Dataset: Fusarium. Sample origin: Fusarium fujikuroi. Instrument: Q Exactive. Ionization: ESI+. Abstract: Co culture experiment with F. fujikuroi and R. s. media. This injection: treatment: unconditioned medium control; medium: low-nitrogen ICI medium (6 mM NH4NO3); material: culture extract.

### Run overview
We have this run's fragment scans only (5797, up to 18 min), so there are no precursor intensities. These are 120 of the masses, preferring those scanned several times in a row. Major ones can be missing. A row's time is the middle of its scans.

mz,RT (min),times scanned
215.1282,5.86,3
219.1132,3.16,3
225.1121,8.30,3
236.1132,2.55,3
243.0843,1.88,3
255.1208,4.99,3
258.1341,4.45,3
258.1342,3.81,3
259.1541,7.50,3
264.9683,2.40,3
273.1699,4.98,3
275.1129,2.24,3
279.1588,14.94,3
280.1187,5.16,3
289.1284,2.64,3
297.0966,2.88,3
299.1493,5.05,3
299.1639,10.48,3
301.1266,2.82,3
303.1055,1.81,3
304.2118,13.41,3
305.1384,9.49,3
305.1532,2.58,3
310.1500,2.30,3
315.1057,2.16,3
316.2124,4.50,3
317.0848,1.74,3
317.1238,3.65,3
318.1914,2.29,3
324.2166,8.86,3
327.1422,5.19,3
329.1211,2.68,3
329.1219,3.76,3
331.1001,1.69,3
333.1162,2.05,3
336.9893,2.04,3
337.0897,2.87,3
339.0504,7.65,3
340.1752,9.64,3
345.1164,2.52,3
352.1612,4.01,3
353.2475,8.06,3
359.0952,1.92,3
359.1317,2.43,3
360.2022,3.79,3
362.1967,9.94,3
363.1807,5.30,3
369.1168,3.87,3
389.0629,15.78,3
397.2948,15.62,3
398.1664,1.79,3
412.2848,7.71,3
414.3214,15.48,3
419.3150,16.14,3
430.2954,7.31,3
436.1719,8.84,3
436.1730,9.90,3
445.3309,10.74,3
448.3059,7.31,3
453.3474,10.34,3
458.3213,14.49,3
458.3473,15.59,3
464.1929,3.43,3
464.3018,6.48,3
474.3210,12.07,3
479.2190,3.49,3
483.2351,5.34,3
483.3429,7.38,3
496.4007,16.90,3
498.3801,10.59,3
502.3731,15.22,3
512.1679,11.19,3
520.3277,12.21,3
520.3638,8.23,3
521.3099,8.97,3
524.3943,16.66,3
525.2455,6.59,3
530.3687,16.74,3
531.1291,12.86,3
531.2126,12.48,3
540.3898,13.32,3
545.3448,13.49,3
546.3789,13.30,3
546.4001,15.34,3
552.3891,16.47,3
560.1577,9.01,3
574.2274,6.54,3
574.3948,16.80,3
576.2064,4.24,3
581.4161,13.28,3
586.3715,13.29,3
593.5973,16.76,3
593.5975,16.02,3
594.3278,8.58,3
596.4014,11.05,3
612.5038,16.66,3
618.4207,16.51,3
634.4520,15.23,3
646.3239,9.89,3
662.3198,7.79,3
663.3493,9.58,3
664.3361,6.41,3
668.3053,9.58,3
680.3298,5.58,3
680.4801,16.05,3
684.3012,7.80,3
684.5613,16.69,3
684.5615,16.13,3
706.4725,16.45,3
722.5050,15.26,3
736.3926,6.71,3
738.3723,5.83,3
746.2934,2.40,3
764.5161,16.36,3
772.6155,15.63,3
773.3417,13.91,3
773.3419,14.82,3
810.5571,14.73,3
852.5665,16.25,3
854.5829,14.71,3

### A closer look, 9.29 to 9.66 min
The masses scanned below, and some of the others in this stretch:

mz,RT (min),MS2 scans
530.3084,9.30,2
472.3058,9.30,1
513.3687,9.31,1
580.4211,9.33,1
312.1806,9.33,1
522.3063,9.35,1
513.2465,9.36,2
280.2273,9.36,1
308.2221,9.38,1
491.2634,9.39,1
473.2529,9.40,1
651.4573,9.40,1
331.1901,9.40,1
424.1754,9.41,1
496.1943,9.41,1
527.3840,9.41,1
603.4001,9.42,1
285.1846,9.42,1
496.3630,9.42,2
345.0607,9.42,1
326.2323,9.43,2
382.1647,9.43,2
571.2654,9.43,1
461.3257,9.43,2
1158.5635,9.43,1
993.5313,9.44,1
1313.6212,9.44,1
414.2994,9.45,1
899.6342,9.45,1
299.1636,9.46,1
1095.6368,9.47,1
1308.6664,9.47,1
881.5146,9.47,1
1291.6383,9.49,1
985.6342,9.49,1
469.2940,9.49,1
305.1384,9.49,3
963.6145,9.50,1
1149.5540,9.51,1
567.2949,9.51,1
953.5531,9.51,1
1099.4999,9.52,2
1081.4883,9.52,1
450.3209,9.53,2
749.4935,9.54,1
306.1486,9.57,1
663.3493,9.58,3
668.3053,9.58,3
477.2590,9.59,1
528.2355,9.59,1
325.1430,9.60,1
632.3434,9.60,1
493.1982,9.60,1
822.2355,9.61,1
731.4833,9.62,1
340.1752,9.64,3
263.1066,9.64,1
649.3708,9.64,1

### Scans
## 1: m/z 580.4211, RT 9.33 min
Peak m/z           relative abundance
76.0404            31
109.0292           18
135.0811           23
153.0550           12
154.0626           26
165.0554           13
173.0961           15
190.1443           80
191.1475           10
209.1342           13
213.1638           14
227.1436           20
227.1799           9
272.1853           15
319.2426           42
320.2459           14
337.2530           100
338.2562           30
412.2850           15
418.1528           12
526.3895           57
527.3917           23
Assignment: Ion formula probably C33H58NO7+. Estimated probability 0.88. Class: Steroids and steroid derivatives.
Assigned peaks:
76.0404 = C2H6NO2+
109.0292 = C6H5O2+
135.0811 = C9H11O+
153.0550 = C8H9O3+
154.0626 = C8H10O3+•
165.0554 = C9H9O3+
173.0961 = C12H13O+
190.1443 = C9H20NO3+
209.1342 = C16H17+
213.1638 = C16H21+
227.1436 = C16H19O+
227.1799 = C17H23+
272.1853 = C14H26NO4+
412.2850 = C23H40O6+•
526.3895 = C33H52NO4+

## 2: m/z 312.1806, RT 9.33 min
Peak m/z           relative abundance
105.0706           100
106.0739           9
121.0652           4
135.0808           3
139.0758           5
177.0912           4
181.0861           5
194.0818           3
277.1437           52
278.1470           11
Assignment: C16H26NO5+; most likely C16H22O5 as [M+NH4]+. No structure assigned. Estimated probability 0.99.
Assigned peaks:
105.0706 = C8H9+
139.0758 = C8H11O2+
177.0912 = C11H13O2+
181.0861 = C10H13O3+
277.1437 = C16H21O4+

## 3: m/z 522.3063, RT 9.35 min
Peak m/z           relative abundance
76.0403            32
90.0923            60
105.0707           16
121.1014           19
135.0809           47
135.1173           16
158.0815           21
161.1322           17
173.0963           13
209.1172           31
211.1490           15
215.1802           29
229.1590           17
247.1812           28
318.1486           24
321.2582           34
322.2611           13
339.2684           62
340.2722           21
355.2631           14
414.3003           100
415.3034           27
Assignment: C28H44NO8+; most likely C28H43NO8 as [M+H]+. No structure assigned. Estimated probability 0.84. Class: Steroids and steroid derivatives.
Assigned peaks:
76.0403 = C2H6NO2+
90.0923 = C4H12NO+
105.0707 = C8H9+
121.1014 = C9H13+
135.0809 = C9H11O+
135.1173 = C10H15+
158.0815 = C7H12NO3+
161.1322 = C12H17+
173.0963 = C12H13O+
209.1172 = C12H17O3+
211.1490 = C16H19+
215.1802 = C16H23+
229.1590 = C16H21O+
318.1486 = C18H22O5+•
321.2582 = C24H33+
339.2684 = C24H35O+
355.2631 = C24H35O2+
414.3003 = C26H40NO3+
Chance of each structure for C28H43NO8 [M+H]+:
CC(CCC(=O)NCC(=O)O)C1CCC2C3CCC4CC(OC(=O)C(=O)O)CCC4(C)C3CC(O)C12C (in silico), p=0.10
something else, p=0.90

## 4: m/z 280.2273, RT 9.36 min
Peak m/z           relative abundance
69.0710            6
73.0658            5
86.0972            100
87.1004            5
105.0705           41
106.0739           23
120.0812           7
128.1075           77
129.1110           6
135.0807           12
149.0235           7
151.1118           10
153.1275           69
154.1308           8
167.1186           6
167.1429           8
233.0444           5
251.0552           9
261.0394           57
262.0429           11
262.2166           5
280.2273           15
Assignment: The ion is C17H30NO2+. Estimated probability 1.00.
Assigned peaks:
69.0710 = C5H9+
73.0658 = C4H9O+
86.0972 = C5H12N+
105.0705 = C8H9+
120.0812 = C8H10N+
128.1075 = C7H14NO+
135.0807 = C9H11O+
151.1118 = C10H15O+
153.1275 = C10H17O+
167.1429 = C11H19O+
262.2166 = C17H28NO+
280.2273 = C17H30NO2+ precursor

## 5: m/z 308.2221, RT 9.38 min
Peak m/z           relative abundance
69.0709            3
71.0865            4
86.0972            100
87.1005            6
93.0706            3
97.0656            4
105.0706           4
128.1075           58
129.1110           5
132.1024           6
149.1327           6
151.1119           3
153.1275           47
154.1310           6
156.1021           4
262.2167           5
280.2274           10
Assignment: The ion is C18H30NO3+. Estimated probability 1.00. Class: Carboxylic acids and derivatives.
Assigned peaks:
86.0972 = C5H12N+
105.0706 = C8H9+
128.1075 = C7H14NO+
132.1024 = C6H14NO2+
149.1327 = C11H17+
153.1275 = C10H17O+
156.1021 = C8H14NO2+
262.2167 = C17H28NO+
280.2274 = C17H30NO2+

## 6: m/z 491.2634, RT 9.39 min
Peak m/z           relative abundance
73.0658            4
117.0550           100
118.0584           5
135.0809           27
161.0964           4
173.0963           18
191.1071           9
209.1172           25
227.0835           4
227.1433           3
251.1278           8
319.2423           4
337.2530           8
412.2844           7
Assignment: C27H39O8+; most likely C27H38O8 as [M+H]+. No structure assigned. Estimated probability 0.99. Class: Benzene and substituted derivatives.
Assigned peaks:
73.0658 = C4H9O+
117.0550 = C5H9O3+
135.0809 = C9H11O+
161.0964 = C11H13O+
173.0963 = C12H13O+
191.1071 = C12H15O2+
209.1172 = C12H17O3+
251.1278 = C14H19O4+
319.2423 = C24H31+
337.2530 = C24H33O+

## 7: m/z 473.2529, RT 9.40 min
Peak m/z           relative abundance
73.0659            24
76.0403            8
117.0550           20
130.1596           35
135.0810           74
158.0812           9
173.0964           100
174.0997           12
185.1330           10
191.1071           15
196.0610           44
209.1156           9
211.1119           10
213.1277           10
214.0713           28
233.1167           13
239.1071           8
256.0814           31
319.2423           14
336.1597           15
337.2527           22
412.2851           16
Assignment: Ion formula probably C27H37O7+. Estimated probability 0.89. Class: Benzene and substituted derivatives.
Assigned peaks:
73.0659 = C4H9O+
117.0550 = C5H9O3+
135.0810 = C9H11O+
173.0964 = C12H13O+
185.1330 = C14H17+
191.1071 = C12H15O2+
211.1119 = C15H15O+
213.1277 = C15H17O+
233.1167 = C14H17O3+
239.1071 = C16H15O2+
319.2423 = C24H31+
336.1597 = C18H24O6+•
337.2527 = C24H33O+

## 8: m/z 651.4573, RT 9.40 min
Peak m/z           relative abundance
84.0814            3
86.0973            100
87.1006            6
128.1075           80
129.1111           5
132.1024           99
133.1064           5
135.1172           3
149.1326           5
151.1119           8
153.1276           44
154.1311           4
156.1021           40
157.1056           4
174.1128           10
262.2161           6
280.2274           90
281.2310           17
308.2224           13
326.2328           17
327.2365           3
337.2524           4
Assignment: The ion is C36H63N2O8+. Estimated probability 0.97. Class: Carboxylic acids and derivatives.
Assigned peaks:
86.0973 = C5H12N+
128.1075 = C7H14NO+
132.1024 = C6H14NO2+
149.1326 = C11H17+
151.1119 = C10H15O+
153.1276 = C10H17O+
156.1021 = C8H14NO2+
174.1128 = C8H16NO3+
262.2161 = C17H28NO+
280.2274 = C17H30NO2+
308.2224 = C18H30NO3+
326.2328 = C18H32NO4+
Chance of each structure for C18H31NO4 [2M+H]+:
N-<9,10-dihydrojasmonoyl>-(S)-isoleucine, CCCCCC1C(=O)CCC1CC(=O)NC(C(=O)O)C(C)CC, p=0.26
something else, p=0.74

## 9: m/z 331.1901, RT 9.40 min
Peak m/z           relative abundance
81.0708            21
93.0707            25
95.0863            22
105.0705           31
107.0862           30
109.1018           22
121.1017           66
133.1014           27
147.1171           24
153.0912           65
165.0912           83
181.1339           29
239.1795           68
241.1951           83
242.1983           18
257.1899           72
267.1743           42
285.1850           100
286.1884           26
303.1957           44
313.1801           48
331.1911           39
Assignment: The ion is best explained as C20H27O4+.
Assigned peaks:
81.0708 = C6H9+
93.0707 = C7H9+
95.0863 = C7H11+
105.0705 = C8H9+
107.0862 = C8H11+
109.1018 = C8H13+
121.1017 = C9H13+
133.1014 = C10H13+
147.1171 = C11H15+
153.0912 = C9H13O2+
165.0912 = C10H13O2+
239.1795 = C18H23+
241.1951 = C18H25+
257.1899 = C18H25O+
267.1743 = C19H23O+
285.1850 = C19H25O2+
303.1957 = C19H27O3+
313.1801 = C20H25O3+
331.1911 = C20H27O4+ precursor

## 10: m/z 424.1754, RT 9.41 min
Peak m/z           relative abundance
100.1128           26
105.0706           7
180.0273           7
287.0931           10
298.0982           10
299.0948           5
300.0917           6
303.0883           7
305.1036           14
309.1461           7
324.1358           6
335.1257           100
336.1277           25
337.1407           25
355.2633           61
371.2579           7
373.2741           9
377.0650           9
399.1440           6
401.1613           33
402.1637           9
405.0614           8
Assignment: Low-mass fragments fit 105.0706 C8H9+, 100.1128 C6H14N+. Formula: undetermined. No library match.

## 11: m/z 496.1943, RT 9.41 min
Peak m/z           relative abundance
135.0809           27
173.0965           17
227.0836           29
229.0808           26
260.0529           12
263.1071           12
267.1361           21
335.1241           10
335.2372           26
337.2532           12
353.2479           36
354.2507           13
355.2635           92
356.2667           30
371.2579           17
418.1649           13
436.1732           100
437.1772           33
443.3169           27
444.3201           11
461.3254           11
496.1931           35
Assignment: C25H31NNaO8+; most likely C25H31NO8 as [M+Na]+. No structure assigned.

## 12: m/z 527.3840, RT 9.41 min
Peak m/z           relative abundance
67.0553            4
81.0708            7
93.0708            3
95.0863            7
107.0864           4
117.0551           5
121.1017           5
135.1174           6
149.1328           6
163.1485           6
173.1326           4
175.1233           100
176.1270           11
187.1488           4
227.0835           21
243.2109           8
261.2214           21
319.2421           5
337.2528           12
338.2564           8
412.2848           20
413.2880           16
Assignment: Low-mass fragments fit 163.1485 C12H19+, 149.1328 C11H17+, 135.1174 C10H15+, 95.0863 C7H11+, 81.0708 C6H9+. Formula candidates: C32H51N2O4+, score 0.45. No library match.

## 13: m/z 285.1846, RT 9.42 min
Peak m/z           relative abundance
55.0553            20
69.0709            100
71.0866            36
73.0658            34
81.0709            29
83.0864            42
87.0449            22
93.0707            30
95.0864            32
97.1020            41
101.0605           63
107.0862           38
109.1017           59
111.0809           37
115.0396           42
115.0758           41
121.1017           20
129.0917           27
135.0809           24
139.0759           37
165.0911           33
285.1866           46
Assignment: Precursor ion composition C19H25O2+; no structure assigned.
Assigned peaks:
55.0553 = C4H7+
69.0709 = C5H9+
71.0866 = C5H11+
73.0658 = C4H9O+
81.0709 = C6H9+
83.0864 = C6H11+
87.0449 = C4H7O2+
93.0707 = C7H9+
95.0864 = C7H11+
97.1020 = C7H13+
101.0605 = C5H9O2+
107.0862 = C8H11+
109.1017 = C8H13+
111.0809 = C7H11O+
115.0758 = C6H11O2+
121.1017 = C9H13+
129.0917 = C7H13O2+
135.0809 = C9H11O+
139.0759 = C8H11O2+
165.0911 = C10H13O2+
285.1866 = C19H25O2+ precursor

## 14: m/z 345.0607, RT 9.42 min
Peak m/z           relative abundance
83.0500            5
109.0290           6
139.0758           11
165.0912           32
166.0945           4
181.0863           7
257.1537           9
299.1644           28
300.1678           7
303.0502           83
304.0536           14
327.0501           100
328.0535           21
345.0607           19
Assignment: C17H13O8+; most likely C17H12O8 as [M+H]+. No structure assigned. Estimated probability 0.97.
Assigned peaks:
83.0500 = C5H7O+
109.0290 = C6H5O2+
303.0502 = C15H11O7+
327.0501 = C17H11O7+
345.0607 = C17H13O8+ precursor

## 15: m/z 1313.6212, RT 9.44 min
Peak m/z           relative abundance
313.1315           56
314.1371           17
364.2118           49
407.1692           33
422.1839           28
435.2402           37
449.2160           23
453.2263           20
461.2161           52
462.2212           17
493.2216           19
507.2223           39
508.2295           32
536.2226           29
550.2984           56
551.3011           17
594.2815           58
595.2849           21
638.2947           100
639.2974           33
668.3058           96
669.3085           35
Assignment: C70H86N10NaO14+; most likely C35H43N5O7 as [2M+Na]+. No structure assigned. Estimated probability 0.80. Class: Carboxylic acids and derivatives. This ion alone may not settle the call.

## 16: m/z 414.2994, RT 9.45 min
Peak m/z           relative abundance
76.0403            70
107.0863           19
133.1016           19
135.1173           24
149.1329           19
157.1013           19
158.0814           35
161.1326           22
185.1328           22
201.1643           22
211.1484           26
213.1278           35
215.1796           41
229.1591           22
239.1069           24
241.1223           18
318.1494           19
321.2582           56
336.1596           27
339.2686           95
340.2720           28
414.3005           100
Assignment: The ion is C26H40NO3+. Estimated probability 1.00. Class: Steroids and steroid derivatives. May be an in-source fragment.
Assigned peaks:
76.0403 = C2H6NO2+
107.0863 = C8H11+
133.1016 = C10H13+
135.1173 = C10H15+
149.1329 = C11H17+
157.1013 = C12H13+
158.0814 = C7H12NO3+
161.1326 = C12H17+
185.1328 = C14H17+
201.1643 = C15H21+
211.1484 = C16H19+
213.1278 = C15H17O+
215.1796 = C16H23+
229.1591 = C16H21O+
241.1223 = C16H17O2+
321.2582 = C24H33+
339.2686 = C24H35O+
414.3005 = C26H40NO3+ precursor

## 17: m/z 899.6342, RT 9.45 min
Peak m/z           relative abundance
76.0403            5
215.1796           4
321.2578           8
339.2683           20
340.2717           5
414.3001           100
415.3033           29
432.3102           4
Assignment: The ion is C52H87N2O10+. Estimated probability 1.00. Class: Steroids and steroid derivatives.
Assigned peaks:
76.0403 = C2H6NO2+
321.2578 = C24H33+
339.2683 = C24H35O+
414.3001 = C26H40NO3+

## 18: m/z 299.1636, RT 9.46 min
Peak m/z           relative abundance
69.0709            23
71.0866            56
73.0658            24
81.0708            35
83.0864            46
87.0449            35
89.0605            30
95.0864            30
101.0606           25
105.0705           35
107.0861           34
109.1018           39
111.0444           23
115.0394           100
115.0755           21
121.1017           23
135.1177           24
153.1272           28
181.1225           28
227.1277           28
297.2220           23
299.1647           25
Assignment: Ion formula probably C19H23O3+. Estimated probability 0.81.
Assigned peaks:
69.0709 = C5H9+
71.0866 = C5H11+
73.0658 = C4H9O+
81.0708 = C6H9+
83.0864 = C6H11+
87.0449 = C4H7O2+
95.0864 = C7H11+
101.0606 = C5H9O2+
105.0705 = C8H9+
107.0861 = C8H11+
109.1018 = C8H13+
111.0444 = C6H7O2+
115.0394 = C5H7O3+
115.0755 = C6H11O2+
121.1017 = C9H13+
135.1177 = C10H15+
153.1272 = C10H17O+
181.1225 = C11H17O2+
299.1647 = C19H23O3+ precursor

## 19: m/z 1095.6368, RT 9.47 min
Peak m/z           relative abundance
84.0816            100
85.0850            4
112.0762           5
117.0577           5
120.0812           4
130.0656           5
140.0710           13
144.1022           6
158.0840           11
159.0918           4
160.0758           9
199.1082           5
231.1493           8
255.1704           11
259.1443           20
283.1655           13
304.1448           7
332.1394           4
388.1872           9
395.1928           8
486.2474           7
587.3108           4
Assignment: Low-mass fragments fit 130.0656 C9H8N+, 84.0816 C5H10N+. Formula: undetermined. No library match.

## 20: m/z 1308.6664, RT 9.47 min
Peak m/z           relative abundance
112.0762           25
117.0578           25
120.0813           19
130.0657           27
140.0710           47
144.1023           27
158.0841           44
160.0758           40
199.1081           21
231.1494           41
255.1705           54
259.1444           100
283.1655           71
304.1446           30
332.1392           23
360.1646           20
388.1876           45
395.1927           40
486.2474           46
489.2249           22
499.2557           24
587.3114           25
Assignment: Elutes with scan 15, and the two masses fit one molecule, C35H43N5O7, as [2M+Na]+ there and [2M+NH4]+ here. Going by this scan only: Low-mass fragments fit 130.0657 C9H8N+, 120.0813 C8H10N+. Formula: undetermined. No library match.

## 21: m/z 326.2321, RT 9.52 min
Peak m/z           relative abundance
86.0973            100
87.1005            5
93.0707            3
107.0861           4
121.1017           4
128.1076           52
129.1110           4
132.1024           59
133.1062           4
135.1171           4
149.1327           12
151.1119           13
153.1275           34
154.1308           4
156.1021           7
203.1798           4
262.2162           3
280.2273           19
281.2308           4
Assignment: Likely N-<9,10-dihydrojasmonoyl>-(S)-isoleucine, CCCCCC1C(=O)CCC1CC(=O)NC(C(=O)O)C(C)CC or a close isomer (C18H31NO4, [M+H]+). Estimated probability 0.71. Class: Carboxylic acids and derivatives.
Assigned peaks:
86.0973 = C5H12N+
128.1076 = C7H14NO+
132.1024 = C6H14NO2+
135.1171 = C10H15+
149.1327 = C11H17+
151.1119 = C10H15O+
153.1275 = C10H17O+
156.1021 = C8H14NO2+
203.1798 = C15H23+
280.2273 = C17H30NO2+

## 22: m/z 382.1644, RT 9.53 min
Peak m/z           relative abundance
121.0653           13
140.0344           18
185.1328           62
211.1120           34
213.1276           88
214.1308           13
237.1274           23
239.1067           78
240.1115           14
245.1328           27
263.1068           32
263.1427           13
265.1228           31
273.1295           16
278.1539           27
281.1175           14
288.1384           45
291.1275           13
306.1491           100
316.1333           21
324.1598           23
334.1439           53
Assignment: The ion is C22H24NO5+. Estimated probability 1.00.
Assigned peaks:
121.0653 = C8H9O+
140.0344 = C6H6NO3+
185.1328 = C14H17+
211.1120 = C15H15O+
213.1276 = C15H17O+
237.1274 = C17H17O+
239.1067 = C16H15O2+
245.1328 = C19H17+
263.1068 = C18H15O2+
263.1427 = C19H19O+
265.1228 = C18H17O2+
273.1295 = C20H17O+
278.1539 = C19H20NO+
281.1175 = C18H17O3+
288.1384 = C20H18NO+
291.1275 = C19H17NO2+•
306.1491 = C20H20NO2+
316.1333 = C21H18NO2+
324.1598 = C20H22NO3+
334.1439 = C21H20NO3+

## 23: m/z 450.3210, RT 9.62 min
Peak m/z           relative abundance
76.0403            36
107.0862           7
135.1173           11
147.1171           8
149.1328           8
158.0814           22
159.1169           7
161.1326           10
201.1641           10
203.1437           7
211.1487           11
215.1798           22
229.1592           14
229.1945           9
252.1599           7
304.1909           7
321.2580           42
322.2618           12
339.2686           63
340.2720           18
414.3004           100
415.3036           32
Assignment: Glycoursodeoxycholic acid, CC(CCC(=O)NCC(=O)O)C1CCC2C3C(O)CC4CC(O)CCC4(C)C3CCC12C or a close isomer (C26H43NO5, [M+H]+). Estimated probability 0.96. Class: Steroids and steroid derivatives.
Assigned peaks:
76.0403 = C2H6NO2+
107.0862 = C8H11+
135.1173 = C10H15+
147.1171 = C11H15+
149.1328 = C11H17+
158.0814 = C7H12NO3+
159.1169 = C12H15+
161.1326 = C12H17+
201.1641 = C15H21+
203.1437 = C14H19O+
211.1487 = C16H19+
215.1798 = C16H23+
229.1592 = C16H21O+
229.1945 = C17H25+
252.1599 = C14H22NO3+
304.1909 = C18H26NO3+
321.2580 = C24H33+
339.2686 = C24H35O+
414.3004 = C26H40NO3+

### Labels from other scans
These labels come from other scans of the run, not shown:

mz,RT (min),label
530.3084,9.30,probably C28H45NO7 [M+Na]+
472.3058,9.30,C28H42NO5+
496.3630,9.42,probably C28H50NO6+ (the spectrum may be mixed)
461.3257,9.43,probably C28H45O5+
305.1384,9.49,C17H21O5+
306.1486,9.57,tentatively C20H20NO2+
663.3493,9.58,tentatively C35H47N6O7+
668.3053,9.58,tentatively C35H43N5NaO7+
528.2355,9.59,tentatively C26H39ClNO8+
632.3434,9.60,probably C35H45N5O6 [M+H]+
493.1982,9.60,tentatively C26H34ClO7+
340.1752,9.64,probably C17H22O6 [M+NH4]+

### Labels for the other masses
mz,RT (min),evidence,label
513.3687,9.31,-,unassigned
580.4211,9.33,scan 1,tentatively C33H58NO7+
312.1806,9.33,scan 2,probably C16H22O5 [M+NH4]+
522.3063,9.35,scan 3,probably C28H43NO8 [M+H]+
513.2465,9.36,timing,probably [M+Na]+ of the molecule that gives 491.2634 (C27H38O8)
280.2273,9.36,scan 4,C17H30NO2+
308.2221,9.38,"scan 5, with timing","probably [M+H-H2O]+ of the molecule that gives 326.2323 (likely N-<9,10-dihydrojasmonoyl>-(S)-isoleucine or an isomer)"
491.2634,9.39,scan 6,probably C27H38O8 [M+H]+
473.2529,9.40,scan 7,tentatively C27H37O7+
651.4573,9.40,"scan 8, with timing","probably [2M+H]+ of the molecule that gives 326.2323 (likely N-<9,10-dihydrojasmonoyl>-(S)-isoleucine or an isomer)"
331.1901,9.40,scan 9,C20H27O4+
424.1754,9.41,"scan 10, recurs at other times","unassigned (perhaps background, or a peak's tail)"
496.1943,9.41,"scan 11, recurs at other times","probably C25H31NO8 [M+Na]+ (perhaps background, or a peak's tail)"
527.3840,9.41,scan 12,unassigned
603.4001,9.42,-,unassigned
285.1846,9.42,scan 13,C19H25O2+
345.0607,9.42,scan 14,probably C17H12O8 [M+H]+
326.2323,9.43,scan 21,"likely N-<9,10-dihydrojasmonoyl>-(S)-isoleucine or an isomer, C18H31NO4 [M+H]+"
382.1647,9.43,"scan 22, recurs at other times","C22H24NO5+ (perhaps background, or a peak's tail)"
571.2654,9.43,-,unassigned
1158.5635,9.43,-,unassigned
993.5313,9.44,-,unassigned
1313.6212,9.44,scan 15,probably C35H43N5O7 [2M+Na]+
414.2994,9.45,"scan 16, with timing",probably [M+H-2H2O]+ of the molecule that gives 450.3209 (Glycoursodeoxycholic acid or an isomer)
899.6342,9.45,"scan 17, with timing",probably [2M+H]+ of the molecule that gives 450.3209 (Glycoursodeoxycholic acid or an isomer)
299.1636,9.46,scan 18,tentatively C19H23O3+
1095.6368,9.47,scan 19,unassigned
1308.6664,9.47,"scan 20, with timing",probably [2M+NH4]+ of the molecule that gives 1313.6212 (C35H43N5O7)
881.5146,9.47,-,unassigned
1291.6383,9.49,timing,probably [2M+H]+ of the molecule that gives 1313.6212 (C35H43N5O7)
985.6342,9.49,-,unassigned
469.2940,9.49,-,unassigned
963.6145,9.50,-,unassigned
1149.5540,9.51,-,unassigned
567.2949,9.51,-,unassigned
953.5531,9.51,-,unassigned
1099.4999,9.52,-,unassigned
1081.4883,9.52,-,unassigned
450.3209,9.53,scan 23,"Glycoursodeoxycholic acid or an isomer, C26H43NO5 [M+H]+"
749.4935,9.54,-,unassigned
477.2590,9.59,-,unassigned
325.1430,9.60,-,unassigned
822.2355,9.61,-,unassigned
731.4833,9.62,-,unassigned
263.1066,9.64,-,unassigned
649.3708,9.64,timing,probably [M+NH4]+ of the molecule that gives 632.3434 (C35H45N5O6)

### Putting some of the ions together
- At 9.39 min, 2 masses probably come from one molecule, C27H38O8: 491.2634 [M+H]+ and 513.2465 [M+Na]+.
- At 9.43 min, 3 masses probably come from one molecule, likely N-<9,10-dihydrojasmonoyl>-(S)-isoleucine or an isomer (C18H31NO4): 326.2323 [M+H]+, 308.2221 [M+H-H2O]+ and 651.4573 [2M+H]+.
- At 9.44 min, 3 masses probably come from one molecule, C35H43N5O7: 1313.6212 [2M+Na]+, 1291.6383 [2M+H]+ and 1308.6664 [2M+NH4]+.
- At 9.53 min, 3 masses probably come from one molecule, Glycoursodeoxycholic acid or an isomer (C26H43NO5): 450.3209 [M+H]+, 414.2994 [M+H-2H2O]+ and 899.6342 [2M+H]+.
- At 9.60 min, 2 masses probably come from one molecule, C35H45N5O6: 632.3434 [M+H]+ and 649.3708 [M+NH4]+.